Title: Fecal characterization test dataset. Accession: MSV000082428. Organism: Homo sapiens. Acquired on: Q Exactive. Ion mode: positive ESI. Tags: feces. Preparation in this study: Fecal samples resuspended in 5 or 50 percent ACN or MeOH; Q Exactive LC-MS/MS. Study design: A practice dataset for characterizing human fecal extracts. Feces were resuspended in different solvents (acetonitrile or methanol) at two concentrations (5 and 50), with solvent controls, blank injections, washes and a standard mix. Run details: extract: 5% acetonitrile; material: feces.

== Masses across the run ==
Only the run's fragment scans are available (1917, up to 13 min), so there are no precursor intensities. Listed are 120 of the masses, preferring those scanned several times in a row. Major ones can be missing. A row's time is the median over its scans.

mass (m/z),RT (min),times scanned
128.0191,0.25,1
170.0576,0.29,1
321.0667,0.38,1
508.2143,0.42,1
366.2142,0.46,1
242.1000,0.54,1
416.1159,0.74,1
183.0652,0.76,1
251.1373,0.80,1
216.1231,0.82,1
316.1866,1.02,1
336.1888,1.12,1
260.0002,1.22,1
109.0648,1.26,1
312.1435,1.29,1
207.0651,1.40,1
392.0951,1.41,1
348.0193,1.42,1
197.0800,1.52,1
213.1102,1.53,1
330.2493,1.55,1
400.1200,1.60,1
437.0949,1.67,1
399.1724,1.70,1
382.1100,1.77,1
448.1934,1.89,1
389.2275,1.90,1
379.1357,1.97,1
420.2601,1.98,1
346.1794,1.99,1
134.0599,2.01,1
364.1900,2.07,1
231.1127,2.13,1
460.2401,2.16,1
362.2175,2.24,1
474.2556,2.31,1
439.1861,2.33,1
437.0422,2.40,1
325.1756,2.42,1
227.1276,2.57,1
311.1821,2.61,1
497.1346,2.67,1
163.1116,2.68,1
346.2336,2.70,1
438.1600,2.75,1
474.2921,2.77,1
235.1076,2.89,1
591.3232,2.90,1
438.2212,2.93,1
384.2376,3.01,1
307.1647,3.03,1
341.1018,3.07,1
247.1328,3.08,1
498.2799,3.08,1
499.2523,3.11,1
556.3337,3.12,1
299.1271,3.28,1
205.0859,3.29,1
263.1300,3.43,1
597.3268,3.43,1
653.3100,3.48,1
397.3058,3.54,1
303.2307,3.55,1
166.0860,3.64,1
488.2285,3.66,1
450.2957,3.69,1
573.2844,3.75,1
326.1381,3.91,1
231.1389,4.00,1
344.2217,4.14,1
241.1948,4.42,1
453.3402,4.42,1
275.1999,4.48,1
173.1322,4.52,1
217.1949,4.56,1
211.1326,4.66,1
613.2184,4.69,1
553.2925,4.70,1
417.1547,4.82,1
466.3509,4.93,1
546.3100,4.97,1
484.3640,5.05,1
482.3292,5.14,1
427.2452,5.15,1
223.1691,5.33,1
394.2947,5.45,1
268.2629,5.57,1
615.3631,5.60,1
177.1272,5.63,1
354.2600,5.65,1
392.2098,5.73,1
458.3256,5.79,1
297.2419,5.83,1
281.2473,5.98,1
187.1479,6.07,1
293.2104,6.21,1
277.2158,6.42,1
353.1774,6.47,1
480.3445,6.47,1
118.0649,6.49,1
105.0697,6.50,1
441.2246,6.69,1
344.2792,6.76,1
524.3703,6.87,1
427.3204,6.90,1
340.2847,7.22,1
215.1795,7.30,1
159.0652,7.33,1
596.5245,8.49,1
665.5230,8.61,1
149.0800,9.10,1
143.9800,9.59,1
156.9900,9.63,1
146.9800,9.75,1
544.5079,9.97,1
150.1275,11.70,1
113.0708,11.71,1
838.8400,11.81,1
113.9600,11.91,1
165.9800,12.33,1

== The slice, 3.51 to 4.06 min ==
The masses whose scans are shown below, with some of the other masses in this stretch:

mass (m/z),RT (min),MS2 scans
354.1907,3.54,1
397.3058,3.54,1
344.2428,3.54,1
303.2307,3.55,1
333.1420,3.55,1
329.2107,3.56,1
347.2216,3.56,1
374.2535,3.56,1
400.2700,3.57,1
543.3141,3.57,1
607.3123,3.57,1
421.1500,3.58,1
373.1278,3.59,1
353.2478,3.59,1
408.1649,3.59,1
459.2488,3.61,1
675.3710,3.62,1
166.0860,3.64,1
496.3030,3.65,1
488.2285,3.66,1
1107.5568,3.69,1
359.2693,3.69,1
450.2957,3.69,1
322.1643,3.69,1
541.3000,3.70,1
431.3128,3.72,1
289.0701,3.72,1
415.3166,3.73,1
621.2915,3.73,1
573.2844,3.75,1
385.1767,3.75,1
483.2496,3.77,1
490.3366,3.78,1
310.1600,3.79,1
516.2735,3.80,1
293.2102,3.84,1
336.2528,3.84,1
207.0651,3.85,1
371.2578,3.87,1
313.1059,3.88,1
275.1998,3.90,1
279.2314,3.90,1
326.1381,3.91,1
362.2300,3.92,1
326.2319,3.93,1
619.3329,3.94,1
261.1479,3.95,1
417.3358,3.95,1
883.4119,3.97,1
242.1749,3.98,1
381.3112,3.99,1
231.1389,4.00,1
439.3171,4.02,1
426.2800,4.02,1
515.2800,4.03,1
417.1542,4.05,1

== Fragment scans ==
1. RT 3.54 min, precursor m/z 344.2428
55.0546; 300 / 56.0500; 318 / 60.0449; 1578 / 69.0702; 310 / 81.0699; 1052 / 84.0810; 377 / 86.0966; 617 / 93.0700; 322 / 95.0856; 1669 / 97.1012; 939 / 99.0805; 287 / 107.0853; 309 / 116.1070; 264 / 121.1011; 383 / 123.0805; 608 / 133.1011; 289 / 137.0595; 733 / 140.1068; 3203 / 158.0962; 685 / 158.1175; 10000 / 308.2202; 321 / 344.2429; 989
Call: C18H34NO5+; most likely C18H33NO5 as [M+H]+. No structure assigned.
Annotated peaks: 344.2429 precursor; 158.1175 C8H16NO2+; 158.0962 C11H12N+; 140.1068 C8H14NO+; 137.0595 C8H9O2+; 123.0805 C8H11O+; 97.1012 C7H13+; 95.0856 C7H11+; 86.0966 C5H12N+; 81.0699 C6H9+; 60.0449 C2H6NO+

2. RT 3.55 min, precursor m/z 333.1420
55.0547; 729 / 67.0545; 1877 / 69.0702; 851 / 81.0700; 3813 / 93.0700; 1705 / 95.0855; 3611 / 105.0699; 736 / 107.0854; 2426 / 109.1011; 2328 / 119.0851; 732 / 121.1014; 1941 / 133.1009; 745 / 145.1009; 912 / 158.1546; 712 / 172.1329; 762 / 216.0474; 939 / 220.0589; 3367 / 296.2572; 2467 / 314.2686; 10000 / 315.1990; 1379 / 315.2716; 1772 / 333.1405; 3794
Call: Small ions: 145.1009 C11H13+, 133.1009 C10H13+, 121.1014 C9H13+, 119.0851 C9H11+, 109.1011 C8H13+, 107.0854 C8H11+, 105.0699 C8H9+, 95.0855 C7H11+, 93.0700 C7H9+, 81.0700 C6H9+, 69.0702 C5H9+, 67.0545 C5H7+, 55.0547 C4H7+.

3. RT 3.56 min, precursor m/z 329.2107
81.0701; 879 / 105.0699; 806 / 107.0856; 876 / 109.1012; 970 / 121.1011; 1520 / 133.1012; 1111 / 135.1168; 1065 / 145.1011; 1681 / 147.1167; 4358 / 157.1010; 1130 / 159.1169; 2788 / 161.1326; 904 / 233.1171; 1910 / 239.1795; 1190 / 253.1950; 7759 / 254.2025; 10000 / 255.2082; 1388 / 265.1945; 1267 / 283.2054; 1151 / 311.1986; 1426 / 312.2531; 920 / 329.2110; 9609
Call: Ion formula C21H29O3+; adduct and structure open. Class: Steroids and steroid derivatives.
Annotated peaks: 329.2110 precursor; 283.2054 C20H27O+; 265.1945 C20H25+; 254.2025 C19H26+•; 253.1950 C19H25+; 239.1795 C18H23+; 233.1171 C14H17O3+; 161.1326 C12H17+; 159.1169 C12H15+; 157.1010 C12H13+; 147.1167 C11H15+; 145.1011 C11H13+; 135.1168 C10H15+; 133.1012 C10H13+; 121.1011 C9H13+; 109.1012 C8H13+; 107.0856 C8H11+; 105.0699 C8H9+; 81.0701 C6H9+

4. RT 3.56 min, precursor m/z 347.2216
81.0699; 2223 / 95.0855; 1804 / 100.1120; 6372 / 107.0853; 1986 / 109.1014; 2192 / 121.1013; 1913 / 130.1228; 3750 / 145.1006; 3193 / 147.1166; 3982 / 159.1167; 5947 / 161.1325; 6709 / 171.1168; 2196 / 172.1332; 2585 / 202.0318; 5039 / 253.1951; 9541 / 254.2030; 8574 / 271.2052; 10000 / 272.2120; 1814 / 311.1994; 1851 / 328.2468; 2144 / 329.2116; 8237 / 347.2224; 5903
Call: Ion formula C21H31O4+; adduct and structure open. Class: Steroids and steroid derivatives.
Annotated peaks: 347.2224 precursor; 329.2116 C21H29O3+; 311.1994 C21H27O2+; 271.2052 C19H27O+; 254.2030 C19H26+•; 253.1951 C19H25+; 171.1168 C13H15+; 161.1325 C12H17+; 159.1167 C12H15+; 147.1166 C11H15+; 145.1006 C11H13+; 121.1013 C9H13+; 109.1014 C8H13+; 107.0853 C8H11+; 95.0855 C7H11+; 81.0699 C6H9+

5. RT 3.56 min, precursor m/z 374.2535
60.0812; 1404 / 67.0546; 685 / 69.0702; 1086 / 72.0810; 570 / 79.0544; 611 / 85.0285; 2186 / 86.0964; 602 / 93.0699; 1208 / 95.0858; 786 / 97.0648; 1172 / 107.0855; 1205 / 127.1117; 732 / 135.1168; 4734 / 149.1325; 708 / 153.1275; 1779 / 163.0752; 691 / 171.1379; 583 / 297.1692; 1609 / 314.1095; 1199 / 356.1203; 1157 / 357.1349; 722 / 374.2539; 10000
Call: acylcarnitine; CAR 12:1;O2; C19H35NO6; [M+H]+. The places of the oxygens and of any double bond are not determined.
Annotated peaks: 374.2539 precursor; 297.1692 C16H25O5+; 171.1379 C10H19O2+; 163.0752 C10H11O2+; 153.1275 C10H17O+; 149.1325 C11H17+; 135.1168 C10H15+; 127.1117 C8H15O+; 107.0855 C8H11+; 97.0648 C6H9O+; 95.0858 C7H11+; 93.0699 C7H9+; 86.0964 C5H12N+; 85.0285 C4H5O2+; 79.0544 C6H7+; 72.0810 C4H10N+; 69.0702 C5H9+; 67.0546 C5H7+; 60.0812 C3H10N+

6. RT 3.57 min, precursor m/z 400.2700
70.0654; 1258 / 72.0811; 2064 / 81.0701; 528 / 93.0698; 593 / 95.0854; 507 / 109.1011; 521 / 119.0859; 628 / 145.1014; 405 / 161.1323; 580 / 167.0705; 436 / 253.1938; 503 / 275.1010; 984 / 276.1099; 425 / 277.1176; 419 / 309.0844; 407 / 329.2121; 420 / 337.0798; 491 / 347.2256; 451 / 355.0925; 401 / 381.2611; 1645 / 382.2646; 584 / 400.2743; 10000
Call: Small ions: 161.1323 C12H17+, 145.1014 C11H13+, 119.0859 C9H11+, 109.1011 C8H13+, 95.0854 C7H11+, 93.0698 C7H9+, 81.0701 C6H9+, 72.0811 C4H10N+, 70.0654 C4H8N+. Often a marker: 70.0654 (proline immonium); isomers are possible.

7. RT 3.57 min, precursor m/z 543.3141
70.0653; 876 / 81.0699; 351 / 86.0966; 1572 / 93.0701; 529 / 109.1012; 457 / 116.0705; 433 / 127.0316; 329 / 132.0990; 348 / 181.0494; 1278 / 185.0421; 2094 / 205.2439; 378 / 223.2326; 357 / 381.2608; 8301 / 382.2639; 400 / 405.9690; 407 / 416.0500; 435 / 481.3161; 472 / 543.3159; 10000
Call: Losses from the precursor: C6H10O5 to 381.2608. Small ions: 116.0705 C5H10NO2+, 109.1012 C8H13+, 93.0701 C7H9+, 86.0966 C5H12N+, 70.0653 C4H8N+. Often a marker: 86.0966 (leucine or isoleucine immonium); isomers are possible.

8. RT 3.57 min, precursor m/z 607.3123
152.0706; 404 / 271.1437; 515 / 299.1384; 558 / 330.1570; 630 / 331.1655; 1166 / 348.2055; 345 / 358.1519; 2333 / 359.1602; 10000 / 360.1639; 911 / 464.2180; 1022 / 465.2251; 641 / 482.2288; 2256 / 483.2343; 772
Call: C33H43N4O7+; most likely C33H42N4O7 as [M+H]+. No structure assigned. Class: Tetrapyrroles and derivatives.
Annotated peaks: 482.2288 C26H32N3O6+; 464.2180 C26H30N3O5+; 359.1602 C19H23N2O5+; 358.1519 C19H22N2O5+•; 331.1655 C18H23N2O4+; 299.1384 C17H19N2O3+; 271.1437 C16H19N2O2+; 152.0706 C8H10NO2+

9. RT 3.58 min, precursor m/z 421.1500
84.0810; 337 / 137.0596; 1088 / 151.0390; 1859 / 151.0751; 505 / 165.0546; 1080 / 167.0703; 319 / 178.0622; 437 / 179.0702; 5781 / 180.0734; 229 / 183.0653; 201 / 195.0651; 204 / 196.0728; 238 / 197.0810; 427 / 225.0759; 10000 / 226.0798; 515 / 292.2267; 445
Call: Ion formula C21H25O9+; adduct and structure open.
Annotated peaks: 225.0759 C11H13O5+; 197.0810 C10H13O4+; 179.0702 C10H11O3+; 165.0546 C9H9O3+; 151.0751 C9H11O2+; 151.0390 C8H7O3+; 137.0596 C8H9O2+

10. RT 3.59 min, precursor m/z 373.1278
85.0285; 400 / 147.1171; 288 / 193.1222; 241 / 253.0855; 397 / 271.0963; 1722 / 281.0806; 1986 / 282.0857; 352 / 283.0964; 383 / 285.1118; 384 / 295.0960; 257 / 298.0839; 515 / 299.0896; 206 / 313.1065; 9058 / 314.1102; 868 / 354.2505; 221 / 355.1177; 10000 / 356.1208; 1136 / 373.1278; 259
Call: C20H21O7+; most likely C20H20O7 as [M+H]+. No structure assigned.
Annotated peaks: 373.1278 precursor; 355.1177 C20H19O6+; 313.1065 C18H17O5+; 281.0806 C17H13O4+; 271.0963 C16H15O4+

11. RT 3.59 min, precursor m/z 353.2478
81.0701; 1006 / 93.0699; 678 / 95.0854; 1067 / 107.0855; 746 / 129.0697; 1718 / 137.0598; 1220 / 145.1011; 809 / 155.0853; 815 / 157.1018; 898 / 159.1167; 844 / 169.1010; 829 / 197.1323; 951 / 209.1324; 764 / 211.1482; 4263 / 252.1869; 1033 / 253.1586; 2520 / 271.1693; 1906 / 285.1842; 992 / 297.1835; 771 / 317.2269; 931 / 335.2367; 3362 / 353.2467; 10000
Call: Ion formula C24H33O2+; adduct and structure open. Class: Steroids and steroid derivatives.
Annotated peaks: 353.2467 precursor; 335.2367 C24H31O+; 317.2269 C24H29+; 297.1835 C20H25O2+; 285.1842 C19H25O2+; 271.1693 C18H23O2+; 253.1586 C18H21O+; 252.1869 C19H24+•; 211.1482 C16H19+; 209.1324 C16H17+; 197.1323 C15H17+; 169.1010 C13H13+; 159.1167 C12H15+; 157.1018 C12H13+; 155.0853 C12H11+; 145.1011 C11H13+; 137.0598 C8H9O2+; 129.0697 C10H9+; 107.0855 C8H11+; 95.0854 C7H11+; 93.0699 C7H9+; 81.0701 C6H9+
Ranked candidates for C24H36O4 [M+H-2H2O]+: CC(CCC(=O)O)C1CCC2=C3CCC4CC(O)CCC4(C)C3=CC(O)C21C (in silico) (6%); CC(C=CC(=O)O)C1CCC2C3C(=O)CC4CC(O)CCC4(C)C3CCC12C (4%); other (90%)

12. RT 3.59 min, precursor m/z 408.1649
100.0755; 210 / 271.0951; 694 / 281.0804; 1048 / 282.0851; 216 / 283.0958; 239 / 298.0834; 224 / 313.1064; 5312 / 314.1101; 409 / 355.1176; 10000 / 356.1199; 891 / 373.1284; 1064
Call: Tentatively COc1cc(CCC(=O)O)cc(-c2cc(CCC(=O)O)cc(OC)c2O)c1O (C20H22O8, [M+NH4]+). Class: Phenylpropanoic acids.
Annotated peaks: 373.1284 C20H21O7+; 355.1176 C20H19O6+; 313.1064 C18H17O5+; 281.0804 C17H13O4+
Ranked candidates for C20H22O8 [M+NH4]+: COc1cc(CCC(=O)O)cc(-c2cc(CCC(=O)O)cc(OC)c2O)c1O (64%); other (36%)

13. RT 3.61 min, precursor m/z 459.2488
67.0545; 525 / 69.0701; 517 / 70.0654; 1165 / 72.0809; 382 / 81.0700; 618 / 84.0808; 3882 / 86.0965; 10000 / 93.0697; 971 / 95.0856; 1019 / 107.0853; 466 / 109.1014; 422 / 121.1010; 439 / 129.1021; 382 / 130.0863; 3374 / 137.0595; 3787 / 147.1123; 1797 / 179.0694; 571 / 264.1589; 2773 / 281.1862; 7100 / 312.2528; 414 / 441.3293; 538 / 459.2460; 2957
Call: C25H35N2O6+; most likely C25H34N2O6 as [M+H]+. No structure assigned. Class: Phenols.
Annotated peaks: 459.2460 precursor; 281.1862 C15H25N2O3+; 264.1589 C15H22NO3+; 179.0694 C10H11O3+; 147.1123 C6H15N2O2+; 137.0595 C8H9O2+; 130.0863 C6H12NO2+; 121.1010 C9H13+; 109.1014 C8H13+; 107.0853 C8H11+; 95.0856 C7H11+; 93.0697 C7H9+; 86.0965 C5H12N+; 84.0808 C5H10N+; 81.0700 C6H9+; 70.0654 C4H8N+; 69.0701 C5H9+; 67.0545 C5H7+
Ranked candidates for C25H34N2O6 [M+H]+: COc1cc(CCC(=O)NCCCCCNC(=O)CCc2ccc(O)c(OC)c2)ccc1O (in silico) (16%); COc1ccc(CCC(=O)NCCCCCNC(=O)CCc2ccc(OC)c(O)c2)cc1O (in silico) (4%); other (80%)

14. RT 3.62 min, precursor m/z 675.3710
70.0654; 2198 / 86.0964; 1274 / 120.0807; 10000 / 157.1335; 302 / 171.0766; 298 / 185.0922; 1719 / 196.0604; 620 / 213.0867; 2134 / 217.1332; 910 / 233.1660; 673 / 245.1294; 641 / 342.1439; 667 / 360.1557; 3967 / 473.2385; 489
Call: C33H51N6O9+; most likely C33H50N6O9 as [M+H]+. No structure assigned.
Annotated peaks: 473.2385 C24H33N4O6+; 360.1557 C18H22N3O5+; 342.1439 C18H20N3O4+; 245.1294 C14H17N2O2+; 217.1332 C13H17N2O+; 213.0867 C9H13N2O4+; 196.0604 C9H10NO4+; 185.0922 C8H13N2O3+; 120.0807 C8H10N+; 86.0964 C5H12N+; 70.0654 C4H8N+

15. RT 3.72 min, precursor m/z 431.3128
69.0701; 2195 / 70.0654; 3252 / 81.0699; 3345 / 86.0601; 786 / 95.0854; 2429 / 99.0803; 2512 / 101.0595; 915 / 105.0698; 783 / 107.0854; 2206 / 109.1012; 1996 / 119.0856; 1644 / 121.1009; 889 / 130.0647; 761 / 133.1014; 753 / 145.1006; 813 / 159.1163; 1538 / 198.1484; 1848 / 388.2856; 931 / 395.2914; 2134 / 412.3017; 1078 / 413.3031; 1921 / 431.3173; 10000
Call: Formula candidates: C22H43N2O6+ 0.08. Losses from the precursor: H2O to 413.3031, 2 H2O to 395.2914. Small ions: 159.1163 C12H15+, 145.1006 C11H13+, 133.1014 C10H13+, 130.0647 C9H8N+, 121.1009 C9H13+, 119.0856 C9H11+, 109.1012 C8H13+, 107.0854 C8H11+, 105.0698 C8H9+, 101.0595 C5H9O2+, 99.0803 C6H11O+, 95.0854 C7H11+, 86.0601 C4H8NO+, 81.0699 C6H9+, 70.0654 C4H8N+, 69.0701 C5H9+. Often a marker: 130.0647 (indole methylene), 70.0654 (proline immonium); isomers are possible.

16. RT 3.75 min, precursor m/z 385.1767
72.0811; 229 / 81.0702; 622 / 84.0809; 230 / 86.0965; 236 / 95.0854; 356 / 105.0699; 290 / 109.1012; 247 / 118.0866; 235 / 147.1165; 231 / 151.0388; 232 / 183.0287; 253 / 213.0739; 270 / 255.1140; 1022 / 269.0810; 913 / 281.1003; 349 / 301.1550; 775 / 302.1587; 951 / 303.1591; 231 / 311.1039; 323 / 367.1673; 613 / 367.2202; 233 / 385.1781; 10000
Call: Formula candidates: C16H30N2NaO5S+ 0.30. Losses from the precursor: H2O to 367.1673. Small ions: 147.1165 C11H15+, 118.0866 C5H12NO2+, 109.1012 C8H13+, 105.0699 C8H9+, 95.0854 C7H11+, 86.0965 C5H12N+, 84.0809 C5H10N+, 81.0702 C6H9+, 72.0811 C4H10N+. Often a marker: 86.0965 (leucine or isoleucine immonium), 84.0809 (lysine or pipecolate immonium); isomers are possible.

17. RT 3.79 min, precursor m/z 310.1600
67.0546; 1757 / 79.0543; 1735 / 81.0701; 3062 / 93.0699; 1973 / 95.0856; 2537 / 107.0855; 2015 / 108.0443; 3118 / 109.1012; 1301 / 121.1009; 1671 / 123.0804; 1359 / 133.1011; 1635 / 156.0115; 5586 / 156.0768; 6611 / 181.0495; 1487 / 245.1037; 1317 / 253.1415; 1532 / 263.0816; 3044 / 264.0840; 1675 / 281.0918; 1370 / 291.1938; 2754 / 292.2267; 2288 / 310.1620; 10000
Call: Small ions: 156.0768 C6H10N3O2+, 133.1011 C10H13+, 123.0804 C8H11O+, 121.1009 C9H13+, 109.1012 C8H13+, 108.0443 C6H6NO+, 107.0855 C8H11+, 95.0856 C7H11+, 93.0699 C7H9+, 81.0701 C6H9+, 79.0543 C6H7+, 67.0546 C5H7+.

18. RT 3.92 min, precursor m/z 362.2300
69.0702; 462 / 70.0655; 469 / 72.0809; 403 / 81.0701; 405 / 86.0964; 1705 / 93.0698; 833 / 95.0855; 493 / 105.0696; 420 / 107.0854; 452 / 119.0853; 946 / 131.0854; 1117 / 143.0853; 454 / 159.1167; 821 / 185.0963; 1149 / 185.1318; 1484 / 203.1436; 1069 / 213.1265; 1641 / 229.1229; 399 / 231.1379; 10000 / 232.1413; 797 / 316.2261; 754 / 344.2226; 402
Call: C21H32NO4+; most likely C21H31NO4 as [M+H]+. No structure assigned.
Annotated peaks: 344.2226 C21H30NO3+; 316.2261 C20H30NO2+; 231.1379 C15H19O2+; 213.1265 C15H17O+; 203.1436 C14H19O+; 185.1318 C14H17+; 185.0963 C13H13O+; 159.1167 C12H15+; 143.0853 C11H11+; 131.0854 C10H11+; 119.0853 C9H11+; 107.0854 C8H11+; 105.0696 C8H9+; 95.0855 C7H11+; 93.0698 C7H9+; 86.0964 C5H12N+; 81.0701 C6H9+; 72.0809 C4H10N+; 70.0655 C4H8N+; 69.0702 C5H9+

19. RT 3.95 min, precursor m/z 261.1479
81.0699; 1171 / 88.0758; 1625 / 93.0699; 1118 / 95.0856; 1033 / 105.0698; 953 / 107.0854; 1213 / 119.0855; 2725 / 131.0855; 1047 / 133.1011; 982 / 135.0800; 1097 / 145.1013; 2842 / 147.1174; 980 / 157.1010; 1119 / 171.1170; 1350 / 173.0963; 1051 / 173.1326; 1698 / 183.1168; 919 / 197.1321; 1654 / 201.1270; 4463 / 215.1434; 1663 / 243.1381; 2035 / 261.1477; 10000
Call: Losses from the precursor: H2O to 243.1381, CH2O2 to 215.1434, C2H4O2 to 201.1270, CH2O2 + H2O to 197.1321. Small ions: 173.1326 C13H17+, 171.1170 C13H15+, 157.1010 C12H13+, 147.1174 C11H15+, 145.1013 C11H13+, 133.1011 C10H13+, 131.0855 C10H11+, 119.0855 C9H11+, 107.0854 C8H11+, 105.0698 C8H9+, 95.0856 C7H11+, 93.0699 C7H9+, 88.0758 C4H10NO+, 81.0699 C6H9+.

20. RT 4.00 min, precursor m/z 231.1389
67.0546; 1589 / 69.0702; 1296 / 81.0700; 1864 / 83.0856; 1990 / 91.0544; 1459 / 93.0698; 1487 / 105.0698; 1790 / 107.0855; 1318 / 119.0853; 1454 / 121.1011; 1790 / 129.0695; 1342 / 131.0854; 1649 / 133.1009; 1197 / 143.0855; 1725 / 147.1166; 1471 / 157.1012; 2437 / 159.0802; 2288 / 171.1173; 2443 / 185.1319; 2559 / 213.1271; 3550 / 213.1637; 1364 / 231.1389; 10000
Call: Losses from the precursor: C2H4O2 to 171.1173. Small ions: 171.1173 C13H15+, 157.1012 C12H13+, 147.1166 C11H15+, 143.0855 C11H11+, 133.1009 C10H13+, 131.0854 C10H11+, 129.0695 C10H9+, 121.1011 C9H13+, 119.0853 C9H11+, 107.0855 C8H11+, 105.0698 C8H9+, 93.0698 C7H9+, 91.0544 C7H7+, 83.0856 C6H11+, 81.0700 C6H9+, 69.0702 C5H9+, 67.0546 C5H7+. Often a marker: 91.0544 (benzyl or tropylium); isomers are possible.

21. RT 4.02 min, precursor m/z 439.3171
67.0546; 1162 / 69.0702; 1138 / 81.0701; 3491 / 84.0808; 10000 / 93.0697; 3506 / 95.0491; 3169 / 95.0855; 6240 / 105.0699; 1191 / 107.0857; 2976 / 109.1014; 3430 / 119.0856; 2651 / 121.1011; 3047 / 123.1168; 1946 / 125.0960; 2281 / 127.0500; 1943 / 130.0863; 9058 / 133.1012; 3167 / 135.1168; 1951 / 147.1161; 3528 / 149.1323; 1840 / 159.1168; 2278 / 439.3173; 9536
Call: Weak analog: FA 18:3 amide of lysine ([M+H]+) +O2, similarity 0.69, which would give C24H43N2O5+. Formula candidates: C24H43N2O5+ 0.42. Small ions: 159.1168 C12H15+, 149.1323 C11H17+, 147.1161 C11H15+, 135.1168 C10H15+, 133.1012 C10H13+, 130.0863 C6H12NO2+, 127.0500 C5H7N2O2+, 125.0960 C8H13O+, 123.1168 C9H15+, 121.1011 C9H13+, 119.0856 C9H11+, 109.1014 C8H13+, 107.0857 C8H11+, 105.0699 C8H9+, 95.0855 C7H11+, 95.0491 C6H7O+, 93.0697 C7H9+, 84.0808 C5H10N+, 81.0701 C6H9+, 69.0702 C5H9+, 67.0546 C5H7+. Often a marker: 84.0808 (lysine or pipecolate immonium); isomers are possible.

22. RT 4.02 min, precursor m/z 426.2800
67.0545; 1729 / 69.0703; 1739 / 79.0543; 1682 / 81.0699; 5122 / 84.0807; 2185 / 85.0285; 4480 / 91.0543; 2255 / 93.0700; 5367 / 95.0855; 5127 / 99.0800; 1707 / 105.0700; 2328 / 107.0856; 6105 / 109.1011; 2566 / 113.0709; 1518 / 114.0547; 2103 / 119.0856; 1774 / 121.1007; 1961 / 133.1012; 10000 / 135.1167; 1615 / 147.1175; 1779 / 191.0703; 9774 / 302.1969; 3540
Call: Small ions: 147.1175 C11H15+, 135.1167 C10H15+, 133.1012 C10H13+, 121.1007 C9H13+, 119.0856 C9H11+, 114.0547 C5H8NO2+, 113.0709 C5H9N2O+, 109.1011 C8H13+, 107.0856 C8H11+, 105.0700 C8H9+, 95.0855 C7H11+, 93.0700 C7H9+, 91.0543 C7H7+, 85.0285 C4H5O2+, 84.0807 C5H10N+, 81.0699 C6H9+, 79.0543 C6H7+, 69.0703 C5H9+, 67.0545 C5H7+. Often a marker: 91.0543 (benzyl or tropylium), 84.0807 (lysine or pipecolate immonium); isomers are possible.

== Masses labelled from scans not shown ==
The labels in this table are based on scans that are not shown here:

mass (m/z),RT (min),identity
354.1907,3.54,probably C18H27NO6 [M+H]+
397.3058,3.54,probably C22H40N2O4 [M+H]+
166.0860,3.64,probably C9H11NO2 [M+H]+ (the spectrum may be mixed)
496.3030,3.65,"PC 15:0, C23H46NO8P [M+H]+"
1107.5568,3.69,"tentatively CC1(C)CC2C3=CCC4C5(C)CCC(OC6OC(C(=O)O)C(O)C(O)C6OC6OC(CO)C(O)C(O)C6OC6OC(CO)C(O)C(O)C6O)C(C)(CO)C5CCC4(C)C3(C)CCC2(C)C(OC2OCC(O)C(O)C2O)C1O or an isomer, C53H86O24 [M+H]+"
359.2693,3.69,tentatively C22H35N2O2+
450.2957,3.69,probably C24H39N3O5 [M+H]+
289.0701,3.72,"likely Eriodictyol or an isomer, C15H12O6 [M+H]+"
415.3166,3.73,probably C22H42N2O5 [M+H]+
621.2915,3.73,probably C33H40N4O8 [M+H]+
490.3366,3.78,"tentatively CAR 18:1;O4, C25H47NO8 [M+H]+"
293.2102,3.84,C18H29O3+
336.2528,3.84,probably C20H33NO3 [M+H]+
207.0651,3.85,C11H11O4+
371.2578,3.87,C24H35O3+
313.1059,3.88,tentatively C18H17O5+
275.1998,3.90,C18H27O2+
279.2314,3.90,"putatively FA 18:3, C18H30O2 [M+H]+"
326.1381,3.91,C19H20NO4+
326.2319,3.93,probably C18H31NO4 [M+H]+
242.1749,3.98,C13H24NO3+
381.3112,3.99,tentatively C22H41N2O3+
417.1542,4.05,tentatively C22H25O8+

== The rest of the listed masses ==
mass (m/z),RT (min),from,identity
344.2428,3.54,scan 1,probably C18H33NO5 [M+H]+
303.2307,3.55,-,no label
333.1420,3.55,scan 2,no label
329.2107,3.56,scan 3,C21H29O3+
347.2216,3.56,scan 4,C21H31O4+
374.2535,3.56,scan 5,"CAR 12:1;O2, C19H35NO6 [M+H]+"
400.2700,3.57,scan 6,no label
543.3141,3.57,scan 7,no label
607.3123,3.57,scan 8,probably C33H42N4O7 [M+H]+
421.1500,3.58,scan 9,C21H25O9+
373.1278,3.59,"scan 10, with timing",probably [M+H-H2O]+ of the molecule that gives 408.1649 (C20H22O8)
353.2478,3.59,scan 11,C24H33O2+
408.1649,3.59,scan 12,"tentatively COc1cc(CCC(=O)O)cc(-c2cc(CCC(=O)O)cc(OC)c2O)c1O, C20H22O8 [M+NH4]+"
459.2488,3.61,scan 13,probably C25H34N2O6 [M+H]+
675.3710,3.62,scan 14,probably C33H50N6O9 [M+H]+
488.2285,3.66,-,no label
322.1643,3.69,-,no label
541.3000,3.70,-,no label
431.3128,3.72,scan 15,no label
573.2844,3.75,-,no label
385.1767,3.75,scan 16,no label
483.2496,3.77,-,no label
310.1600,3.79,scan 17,no label
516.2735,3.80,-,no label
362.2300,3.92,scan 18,probably C21H31NO4 [M+H]+
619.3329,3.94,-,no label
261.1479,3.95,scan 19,no label
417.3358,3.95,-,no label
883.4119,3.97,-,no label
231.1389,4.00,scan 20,no label
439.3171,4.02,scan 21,no label
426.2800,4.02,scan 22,no label
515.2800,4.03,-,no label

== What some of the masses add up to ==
- At 3.59 min, 2 masses probably come from one molecule, tentatively COc1cc(CCC(=O)O)cc(-c2cc(CCC(=O)O)cc(OC)c2O)c1O (C20H22O8): 408.1649 [M+NH4]+ and 373.1278 [M+H-H2O]+.